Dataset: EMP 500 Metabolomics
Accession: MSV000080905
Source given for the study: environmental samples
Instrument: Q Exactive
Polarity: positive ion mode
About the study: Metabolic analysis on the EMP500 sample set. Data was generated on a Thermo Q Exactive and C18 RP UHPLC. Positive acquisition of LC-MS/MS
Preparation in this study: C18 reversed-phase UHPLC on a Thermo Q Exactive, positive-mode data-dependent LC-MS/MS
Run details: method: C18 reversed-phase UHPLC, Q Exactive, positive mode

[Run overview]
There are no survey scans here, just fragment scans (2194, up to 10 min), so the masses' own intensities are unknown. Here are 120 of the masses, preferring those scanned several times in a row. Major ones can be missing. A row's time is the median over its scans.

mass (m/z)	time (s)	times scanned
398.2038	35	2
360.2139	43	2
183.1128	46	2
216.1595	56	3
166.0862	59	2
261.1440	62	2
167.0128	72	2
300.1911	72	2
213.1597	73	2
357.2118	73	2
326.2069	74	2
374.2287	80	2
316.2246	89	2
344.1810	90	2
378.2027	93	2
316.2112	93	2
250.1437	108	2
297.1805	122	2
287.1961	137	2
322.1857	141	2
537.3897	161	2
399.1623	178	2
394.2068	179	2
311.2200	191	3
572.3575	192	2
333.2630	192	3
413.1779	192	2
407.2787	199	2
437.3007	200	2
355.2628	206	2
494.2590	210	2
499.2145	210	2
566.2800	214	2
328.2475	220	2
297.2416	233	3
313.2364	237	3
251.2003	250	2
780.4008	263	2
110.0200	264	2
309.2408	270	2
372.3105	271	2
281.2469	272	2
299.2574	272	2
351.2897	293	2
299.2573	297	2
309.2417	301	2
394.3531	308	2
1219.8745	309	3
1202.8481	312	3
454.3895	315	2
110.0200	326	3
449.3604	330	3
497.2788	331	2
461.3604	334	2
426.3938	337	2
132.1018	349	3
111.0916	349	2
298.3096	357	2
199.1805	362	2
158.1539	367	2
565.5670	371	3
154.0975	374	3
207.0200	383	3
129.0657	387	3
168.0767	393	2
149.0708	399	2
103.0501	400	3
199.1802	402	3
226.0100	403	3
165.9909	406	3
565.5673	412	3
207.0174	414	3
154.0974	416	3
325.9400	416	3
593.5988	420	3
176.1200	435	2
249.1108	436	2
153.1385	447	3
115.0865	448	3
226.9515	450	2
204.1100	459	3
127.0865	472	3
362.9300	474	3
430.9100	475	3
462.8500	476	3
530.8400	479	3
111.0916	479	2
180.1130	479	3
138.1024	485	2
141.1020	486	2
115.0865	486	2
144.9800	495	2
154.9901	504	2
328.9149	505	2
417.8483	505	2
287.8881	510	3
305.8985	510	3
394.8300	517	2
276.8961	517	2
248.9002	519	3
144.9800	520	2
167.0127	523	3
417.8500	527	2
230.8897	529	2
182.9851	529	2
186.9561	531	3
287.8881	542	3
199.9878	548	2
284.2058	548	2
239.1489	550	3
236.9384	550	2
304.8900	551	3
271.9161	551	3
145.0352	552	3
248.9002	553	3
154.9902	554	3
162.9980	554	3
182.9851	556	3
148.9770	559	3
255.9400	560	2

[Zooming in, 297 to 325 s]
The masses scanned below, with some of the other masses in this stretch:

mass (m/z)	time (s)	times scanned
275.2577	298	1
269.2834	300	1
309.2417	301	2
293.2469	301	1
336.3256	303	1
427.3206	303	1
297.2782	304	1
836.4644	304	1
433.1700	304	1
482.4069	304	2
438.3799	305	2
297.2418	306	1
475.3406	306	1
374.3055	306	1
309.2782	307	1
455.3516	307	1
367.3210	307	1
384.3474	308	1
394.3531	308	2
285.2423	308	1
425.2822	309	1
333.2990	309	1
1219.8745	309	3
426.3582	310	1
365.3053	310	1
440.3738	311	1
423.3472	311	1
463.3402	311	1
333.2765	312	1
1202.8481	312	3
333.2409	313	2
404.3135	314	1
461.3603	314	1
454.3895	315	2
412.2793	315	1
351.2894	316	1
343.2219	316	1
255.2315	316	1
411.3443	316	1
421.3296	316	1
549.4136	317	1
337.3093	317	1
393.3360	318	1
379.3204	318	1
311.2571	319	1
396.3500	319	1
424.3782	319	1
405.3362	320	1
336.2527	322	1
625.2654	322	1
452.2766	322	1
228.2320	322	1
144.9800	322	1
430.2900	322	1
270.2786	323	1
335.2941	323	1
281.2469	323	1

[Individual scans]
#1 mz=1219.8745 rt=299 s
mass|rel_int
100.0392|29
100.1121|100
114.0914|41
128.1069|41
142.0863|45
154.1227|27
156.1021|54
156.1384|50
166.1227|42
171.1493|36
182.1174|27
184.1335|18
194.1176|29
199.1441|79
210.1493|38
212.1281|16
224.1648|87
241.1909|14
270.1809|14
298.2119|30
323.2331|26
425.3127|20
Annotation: Fragment formulas: 224.1648 C13H22NO2+, 199.1441 C10H19N2O2+, 156.1384 C9H18NO+, 156.1021 C8H14NO2+, 142.0863 C7H12NO2+, 100.1121 C6H14N+. Likely formula C62H111N11O12 ([M+NH4]+, ion C62H115N12O12+). Likely class: Peptidomimetics.

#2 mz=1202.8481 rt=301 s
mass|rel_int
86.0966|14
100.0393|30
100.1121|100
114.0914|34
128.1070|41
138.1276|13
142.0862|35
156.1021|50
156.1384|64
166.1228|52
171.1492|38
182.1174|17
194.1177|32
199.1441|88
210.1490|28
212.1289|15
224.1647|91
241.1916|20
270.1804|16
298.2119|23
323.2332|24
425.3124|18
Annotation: Comes out with scan 1, and together they fit one molecule, C62H111N11O12, as [M+NH4]+ there and [M+H]+ here. That would make the ion C62H112N11O12+.

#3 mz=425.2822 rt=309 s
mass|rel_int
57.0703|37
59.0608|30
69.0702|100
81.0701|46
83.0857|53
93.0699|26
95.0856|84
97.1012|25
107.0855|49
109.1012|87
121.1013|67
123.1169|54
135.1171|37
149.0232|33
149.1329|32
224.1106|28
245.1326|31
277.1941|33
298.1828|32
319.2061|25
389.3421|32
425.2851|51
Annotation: Small ions: 123.1169 C9H15+, 121.1013 C9H13+, 109.1012 C8H13+, 95.0856 C7H11+, 69.0702 C5H9+. Tentative formulas, best first: C23H41N2O3S+, score 0.33.

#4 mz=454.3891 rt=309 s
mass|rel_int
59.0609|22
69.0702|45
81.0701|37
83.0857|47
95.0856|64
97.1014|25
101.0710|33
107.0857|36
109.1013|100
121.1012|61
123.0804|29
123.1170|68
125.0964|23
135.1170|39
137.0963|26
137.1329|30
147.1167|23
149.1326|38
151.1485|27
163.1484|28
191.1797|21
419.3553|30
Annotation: Fragment formulas: 123.1170 C9H15+, 121.1012 C9H13+, 109.1013 C8H13+, 95.0856 C7H11+, 83.0857 C6H11+, 69.0702 C5H9+. Likely formula C27H48O4 ([M+NH4]+, ion C27H52NO4+).

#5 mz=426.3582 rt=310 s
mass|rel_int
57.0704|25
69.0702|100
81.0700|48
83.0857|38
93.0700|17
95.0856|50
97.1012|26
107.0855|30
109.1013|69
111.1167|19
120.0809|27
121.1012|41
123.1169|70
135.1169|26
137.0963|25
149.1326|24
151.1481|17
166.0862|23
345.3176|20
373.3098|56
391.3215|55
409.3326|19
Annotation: Fragment formulas: 391.3215 C25H43O3+, 373.3098 C25H41O2+, 123.1169 C9H15+, 109.1013 C8H13+, 95.0856 C7H11+, 69.0702 C5H9+. The ion is C25H48NO4+.

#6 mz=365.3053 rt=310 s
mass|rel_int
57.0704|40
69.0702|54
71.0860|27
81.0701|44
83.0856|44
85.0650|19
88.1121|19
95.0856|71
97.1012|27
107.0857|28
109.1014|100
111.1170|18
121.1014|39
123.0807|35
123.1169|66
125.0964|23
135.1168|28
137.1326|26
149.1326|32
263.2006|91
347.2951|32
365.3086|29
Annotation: Assigned product ions: 263.2006 C17H27O2+, 123.1169 C9H15+, 109.1014 C8H13+, 95.0856 C7H11+. The ion is C23H41O3+.

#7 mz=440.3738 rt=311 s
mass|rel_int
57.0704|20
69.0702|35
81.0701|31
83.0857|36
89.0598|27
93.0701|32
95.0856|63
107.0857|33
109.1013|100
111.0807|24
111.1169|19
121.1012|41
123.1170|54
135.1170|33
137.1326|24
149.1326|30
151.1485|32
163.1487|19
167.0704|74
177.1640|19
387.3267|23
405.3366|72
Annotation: Fragment formulas: 405.3366 C26H45O3+, 167.0704 C9H11O3+, 109.1013 C8H13+. Likely formula C26H46O4 ([M+NH4]+, ion C26H50NO4+).

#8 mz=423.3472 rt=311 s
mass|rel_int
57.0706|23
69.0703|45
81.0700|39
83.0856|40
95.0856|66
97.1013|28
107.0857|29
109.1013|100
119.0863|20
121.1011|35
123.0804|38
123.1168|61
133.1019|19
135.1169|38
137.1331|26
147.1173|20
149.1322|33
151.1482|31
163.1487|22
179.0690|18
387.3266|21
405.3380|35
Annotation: Appears at about the same time as scan 7, and the two masses fit one molecule, C26H46O4, as [M+NH4]+ there and [M+H]+ here. The ion is then C26H47O4+.

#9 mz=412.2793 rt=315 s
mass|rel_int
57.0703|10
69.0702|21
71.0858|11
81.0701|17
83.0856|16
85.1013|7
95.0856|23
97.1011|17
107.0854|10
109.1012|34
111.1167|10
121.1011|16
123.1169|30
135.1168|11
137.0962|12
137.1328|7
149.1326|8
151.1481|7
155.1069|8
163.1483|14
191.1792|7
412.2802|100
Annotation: Small ions: 123.1169 C9H15+, 109.1012 C8H13+, 97.1011 C7H13+, 95.0856 C7H11+, 69.0702 C5H9+. Tentative formulas, best first: C21H38N3O5+, score 0.27.

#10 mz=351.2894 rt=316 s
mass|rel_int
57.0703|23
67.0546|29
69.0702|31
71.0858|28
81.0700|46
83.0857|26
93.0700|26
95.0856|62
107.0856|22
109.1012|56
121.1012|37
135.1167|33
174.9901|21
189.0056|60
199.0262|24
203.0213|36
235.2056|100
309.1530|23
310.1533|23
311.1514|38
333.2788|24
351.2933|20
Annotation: Assigned product ions: 235.2056 C16H27O+, 109.1012 C8H13+, 95.0856 C7H11+. The ion is C22H39O3+.

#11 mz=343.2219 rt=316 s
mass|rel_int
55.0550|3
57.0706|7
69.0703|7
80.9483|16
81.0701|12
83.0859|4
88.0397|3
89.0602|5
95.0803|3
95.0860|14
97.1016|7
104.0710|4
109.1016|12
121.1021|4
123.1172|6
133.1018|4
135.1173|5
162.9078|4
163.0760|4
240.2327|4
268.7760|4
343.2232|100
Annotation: Small ions: 109.1016 C8H13+, 97.1016 C7H13+, 95.0860 C7H11+, 81.0701 C6H9+, 69.0703 C5H9+.

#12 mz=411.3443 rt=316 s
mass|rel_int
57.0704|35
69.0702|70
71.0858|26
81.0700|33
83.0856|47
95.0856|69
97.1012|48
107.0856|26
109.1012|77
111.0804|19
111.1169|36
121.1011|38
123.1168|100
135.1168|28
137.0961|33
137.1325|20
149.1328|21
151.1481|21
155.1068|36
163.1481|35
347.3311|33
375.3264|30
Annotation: Peaks explained: 123.1168 C9H15+, 109.1012 C8H13+, 97.1012 C7H13+, 95.0856 C7H11+, 83.0856 C6H11+, 69.0702 C5H9+. Likely formula C25H46O4 ([M+H]+, ion C25H47O4+).

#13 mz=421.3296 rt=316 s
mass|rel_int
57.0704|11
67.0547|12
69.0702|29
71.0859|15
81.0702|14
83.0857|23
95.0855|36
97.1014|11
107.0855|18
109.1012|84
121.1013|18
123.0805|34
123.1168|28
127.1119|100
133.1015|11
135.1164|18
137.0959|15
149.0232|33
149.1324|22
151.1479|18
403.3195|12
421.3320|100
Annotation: Assigned product ions: 127.1119 C8H15O+, 123.0805 C8H11O+, 109.1012 C8H13+, 95.0855 C7H11+. The ion is C26H45O4+.

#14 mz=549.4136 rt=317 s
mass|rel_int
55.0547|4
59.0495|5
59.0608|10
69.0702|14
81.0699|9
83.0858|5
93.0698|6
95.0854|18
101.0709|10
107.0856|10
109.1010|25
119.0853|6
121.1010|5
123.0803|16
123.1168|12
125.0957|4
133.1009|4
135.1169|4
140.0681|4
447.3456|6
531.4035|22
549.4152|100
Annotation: Mass differences fit H2O to 531.4035. Peaks explained: 531.4035 C33H55O5+, 109.1010 C8H13+, 95.0854 C7H11+. Best ion formula, uncertain: C33H57O6+.
Possible structures for C33H56O6 [M+H]+ (probability): CC(C)CCCC(C)C1CCC2C3CC=C4CC(O)(C5OC(CO)C(O)C(O)C5O)CCC4(C)C3CCC12C: 0.14; cholesteryl galactoside, CC(C)CCCC(C)C1CCC2C3CC=C4CC(OC5OC(CO)C(O)C(O)C5O)CCC4(C)C3CCC12C: 0.08; something else: 0.78

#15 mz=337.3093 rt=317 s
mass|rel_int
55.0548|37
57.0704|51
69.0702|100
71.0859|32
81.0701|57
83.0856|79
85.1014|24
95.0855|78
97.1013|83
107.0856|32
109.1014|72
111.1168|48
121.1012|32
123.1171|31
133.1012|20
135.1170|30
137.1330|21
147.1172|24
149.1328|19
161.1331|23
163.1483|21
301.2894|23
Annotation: Peaks explained: 109.1014 C8H13+, 97.1013 C7H13+, 95.0855 C7H11+, 83.0856 C6H11+, 81.0701 C6H9+, 69.0702 C5H9+. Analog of FA 22:1; mass difference -2.0157, -H2. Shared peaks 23, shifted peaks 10. That gives C22H40O2 ([M+H]+). Suggests two fewer hydrogens (one more ring or double bond). The formula is firmer than the structure.

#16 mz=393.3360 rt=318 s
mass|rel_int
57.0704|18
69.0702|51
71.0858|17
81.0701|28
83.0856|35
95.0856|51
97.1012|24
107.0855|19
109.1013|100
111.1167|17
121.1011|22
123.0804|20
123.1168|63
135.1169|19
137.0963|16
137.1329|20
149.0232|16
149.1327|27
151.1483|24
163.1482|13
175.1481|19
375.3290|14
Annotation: Comes out with scan 12, and the two masses fit one molecule, C25H46O4, as [M+H]+ there and [M+H-H2O]+ here. That would make the ion C25H45O3+.

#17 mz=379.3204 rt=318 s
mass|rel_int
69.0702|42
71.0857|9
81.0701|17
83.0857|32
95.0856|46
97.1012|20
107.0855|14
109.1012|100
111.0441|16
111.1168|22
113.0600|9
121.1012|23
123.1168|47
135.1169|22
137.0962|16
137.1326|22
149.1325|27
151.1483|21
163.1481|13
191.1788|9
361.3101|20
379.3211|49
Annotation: Peaks explained: 149.1325 C11H17+, 123.1168 C9H15+, 109.1012 C8H13+, 95.0856 C7H11+, 83.0857 C6H11+, 69.0702 C5H9+. Best ion formula, uncertain: C24H43O3+.

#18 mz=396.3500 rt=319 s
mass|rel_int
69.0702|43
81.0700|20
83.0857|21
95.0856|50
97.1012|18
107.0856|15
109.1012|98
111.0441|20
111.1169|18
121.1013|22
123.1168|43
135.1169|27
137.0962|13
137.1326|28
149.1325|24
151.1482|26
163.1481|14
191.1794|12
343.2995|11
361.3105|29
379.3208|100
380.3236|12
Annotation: Assigned product ions: 379.3208 C24H43O3+, 361.3105 C24H41O2+, 123.1168 C9H15+, 109.1012 C8H13+, 95.0856 C7H11+, 69.0702 C5H9+. Likely formula C24H42O3 ([M+NH4]+, ion C24H46NO3+).

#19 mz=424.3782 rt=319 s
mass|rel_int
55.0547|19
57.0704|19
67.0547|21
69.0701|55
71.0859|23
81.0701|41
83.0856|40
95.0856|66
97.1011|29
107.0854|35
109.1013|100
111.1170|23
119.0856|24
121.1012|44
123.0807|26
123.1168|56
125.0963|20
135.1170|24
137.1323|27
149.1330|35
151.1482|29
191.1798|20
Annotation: Assigned ions: 123.1168 C9H15+, 109.1013 C8H13+, 95.0856 C7H11+. Likely formula C26H46O3 ([M+NH4]+, ion C26H50NO3+).

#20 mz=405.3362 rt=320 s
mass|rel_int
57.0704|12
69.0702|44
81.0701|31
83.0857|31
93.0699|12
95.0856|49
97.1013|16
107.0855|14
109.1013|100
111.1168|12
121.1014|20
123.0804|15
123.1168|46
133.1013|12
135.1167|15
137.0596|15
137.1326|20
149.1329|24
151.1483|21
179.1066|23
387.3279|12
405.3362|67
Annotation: Assigned product ions: 123.1168 C9H15+, 109.1013 C8H13+, 95.0856 C7H11+. Formula C26H44O3 ([M+H]+), rings plus double bonds: 5. No structure assigned.

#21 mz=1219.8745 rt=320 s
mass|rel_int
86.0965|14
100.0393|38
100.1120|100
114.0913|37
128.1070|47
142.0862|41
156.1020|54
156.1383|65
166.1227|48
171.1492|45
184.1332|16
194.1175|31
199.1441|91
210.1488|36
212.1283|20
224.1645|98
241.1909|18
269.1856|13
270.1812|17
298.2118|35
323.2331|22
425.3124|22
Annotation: Assigned product ions: 224.1645 C13H22NO2+, 199.1441 C10H19N2O2+, 166.1227 C10H16NO+, 156.1383 C9H18NO+, 156.1020 C8H14NO2+, 100.1120 C6H14N+. Likely formula C62H111N11O12 ([M+NH4]+, ion C62H115N12O12+). Likely class: Peptidomimetics.

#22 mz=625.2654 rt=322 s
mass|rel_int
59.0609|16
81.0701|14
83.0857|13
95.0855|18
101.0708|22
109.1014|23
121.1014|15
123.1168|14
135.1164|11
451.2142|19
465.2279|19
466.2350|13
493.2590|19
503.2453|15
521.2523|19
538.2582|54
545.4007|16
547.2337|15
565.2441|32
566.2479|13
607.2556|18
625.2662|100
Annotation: Mass differences fit H2O to 607.2556, C2H4O2 to 565.2441. Fragments: 607.2556 C35H35N4O6+, 565.2441 C33H33N4O5+, 109.1014 C8H13+, 101.0708 C4H9N2O+, 95.0855 C7H11+, 59.0609 C2H7N2+. Best ion formula, uncertain: C35H37N4O7+.

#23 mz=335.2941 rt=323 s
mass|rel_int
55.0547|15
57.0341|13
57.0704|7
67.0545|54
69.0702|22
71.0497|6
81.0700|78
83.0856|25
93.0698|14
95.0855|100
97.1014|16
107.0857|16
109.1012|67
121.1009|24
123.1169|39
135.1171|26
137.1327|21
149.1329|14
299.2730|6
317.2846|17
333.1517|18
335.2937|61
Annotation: Fragment formulas: 109.1012 C8H13+, 95.0855 C7H11+, 81.0700 C6H9+. The ion is C22H39O2+. Likely class: Fatty Acyls.

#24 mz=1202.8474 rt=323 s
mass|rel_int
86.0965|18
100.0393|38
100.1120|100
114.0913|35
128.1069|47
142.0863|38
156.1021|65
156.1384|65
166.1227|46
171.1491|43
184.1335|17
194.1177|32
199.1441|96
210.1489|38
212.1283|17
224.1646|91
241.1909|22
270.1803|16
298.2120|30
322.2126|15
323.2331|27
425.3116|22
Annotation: This mass peaks at the same time as that of scan 1, and the two masses fit one molecule, C62H111N11O12, as [M+NH4]+ there and [M+H]+ here. So this ion is probably C62H112N11O12+.

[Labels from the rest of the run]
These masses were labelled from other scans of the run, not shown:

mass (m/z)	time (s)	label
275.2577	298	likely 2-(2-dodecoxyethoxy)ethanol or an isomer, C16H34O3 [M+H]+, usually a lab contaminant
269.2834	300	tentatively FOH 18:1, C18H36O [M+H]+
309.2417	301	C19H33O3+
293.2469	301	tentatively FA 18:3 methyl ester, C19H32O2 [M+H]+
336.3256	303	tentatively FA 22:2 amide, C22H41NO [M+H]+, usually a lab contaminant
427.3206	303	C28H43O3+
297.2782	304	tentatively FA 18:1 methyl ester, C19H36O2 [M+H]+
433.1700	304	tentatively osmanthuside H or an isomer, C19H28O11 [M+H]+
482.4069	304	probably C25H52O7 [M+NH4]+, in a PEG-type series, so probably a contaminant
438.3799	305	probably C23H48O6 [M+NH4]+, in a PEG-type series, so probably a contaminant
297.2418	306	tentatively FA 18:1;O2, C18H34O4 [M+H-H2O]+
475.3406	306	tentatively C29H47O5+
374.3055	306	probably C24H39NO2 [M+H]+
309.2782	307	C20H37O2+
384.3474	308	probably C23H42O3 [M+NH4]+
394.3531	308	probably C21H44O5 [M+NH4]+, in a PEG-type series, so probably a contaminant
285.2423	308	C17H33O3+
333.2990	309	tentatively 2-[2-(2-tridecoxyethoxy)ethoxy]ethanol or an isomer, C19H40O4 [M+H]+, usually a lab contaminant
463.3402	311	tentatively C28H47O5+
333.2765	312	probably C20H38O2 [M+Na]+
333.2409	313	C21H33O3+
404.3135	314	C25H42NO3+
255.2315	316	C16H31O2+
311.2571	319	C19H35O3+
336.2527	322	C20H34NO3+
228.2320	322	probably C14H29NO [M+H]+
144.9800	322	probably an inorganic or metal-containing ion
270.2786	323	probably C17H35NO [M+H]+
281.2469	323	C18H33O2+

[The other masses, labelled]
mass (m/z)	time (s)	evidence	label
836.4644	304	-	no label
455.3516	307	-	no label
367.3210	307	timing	probably [M+H]+ of the molecule that gives 384.3474 (C23H42O3)
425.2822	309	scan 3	no label
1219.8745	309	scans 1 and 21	probably C62H111N11O12 [M+NH4]+
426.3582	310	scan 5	C25H48NO4+
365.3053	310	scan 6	C23H41O3+
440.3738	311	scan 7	probably C26H46O4 [M+NH4]+
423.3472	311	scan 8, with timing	probably [M+H]+ of the molecule that gives 440.3738 (C26H46O4)
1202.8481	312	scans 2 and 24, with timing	probably [M+H]+ of the molecule that gives 1219.8745 (C62H111N11O12)
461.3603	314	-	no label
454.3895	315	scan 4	probably C27H48O4 [M+NH4]+
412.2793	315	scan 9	no label
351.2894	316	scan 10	C22H39O3+
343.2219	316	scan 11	no label
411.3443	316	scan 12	probably C25H46O4 [M+H]+
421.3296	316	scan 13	C26H45O4+
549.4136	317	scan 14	tentatively C33H57O6+
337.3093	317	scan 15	probably C22H40O2 [M+H]+
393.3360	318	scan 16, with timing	probably [M+H-H2O]+ of the molecule that gives 411.3443 (C25H46O4)
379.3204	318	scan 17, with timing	probably [M+H]+ of the molecule that gives 396.3500 (C24H42O3)
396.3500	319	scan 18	probably C24H42O3 [M+NH4]+
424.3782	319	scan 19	probably C26H46O3 [M+NH4]+
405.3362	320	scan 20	probably C26H44O3 [M+H]+
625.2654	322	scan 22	tentatively C35H37N4O7+
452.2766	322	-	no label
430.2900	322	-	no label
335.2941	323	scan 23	C22H39O2+

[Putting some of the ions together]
- At 308 s, 2 masses probably come from one molecule, C23H42O3: 384.3474 [M+NH4]+ and 367.3210 [M+H]+.
- At 309 s, 2 masses probably come from one molecule, C62H111N11O12: 1219.8745 [M+NH4]+ and 1202.8481 [M+H]+.
- At 311 s, 2 masses probably come from one molecule, C26H46O4: 440.3738 [M+NH4]+ and 423.3472 [M+H]+.
- At 316 s, 2 masses probably come from one molecule, C25H46O4: 411.3443 [M+H]+ and 393.3360 [M+H-H2O]+.
- At 319 s, 2 masses probably come from one molecule, C24H42O3: 396.3500 [M+NH4]+ and 379.3204 [M+H]+.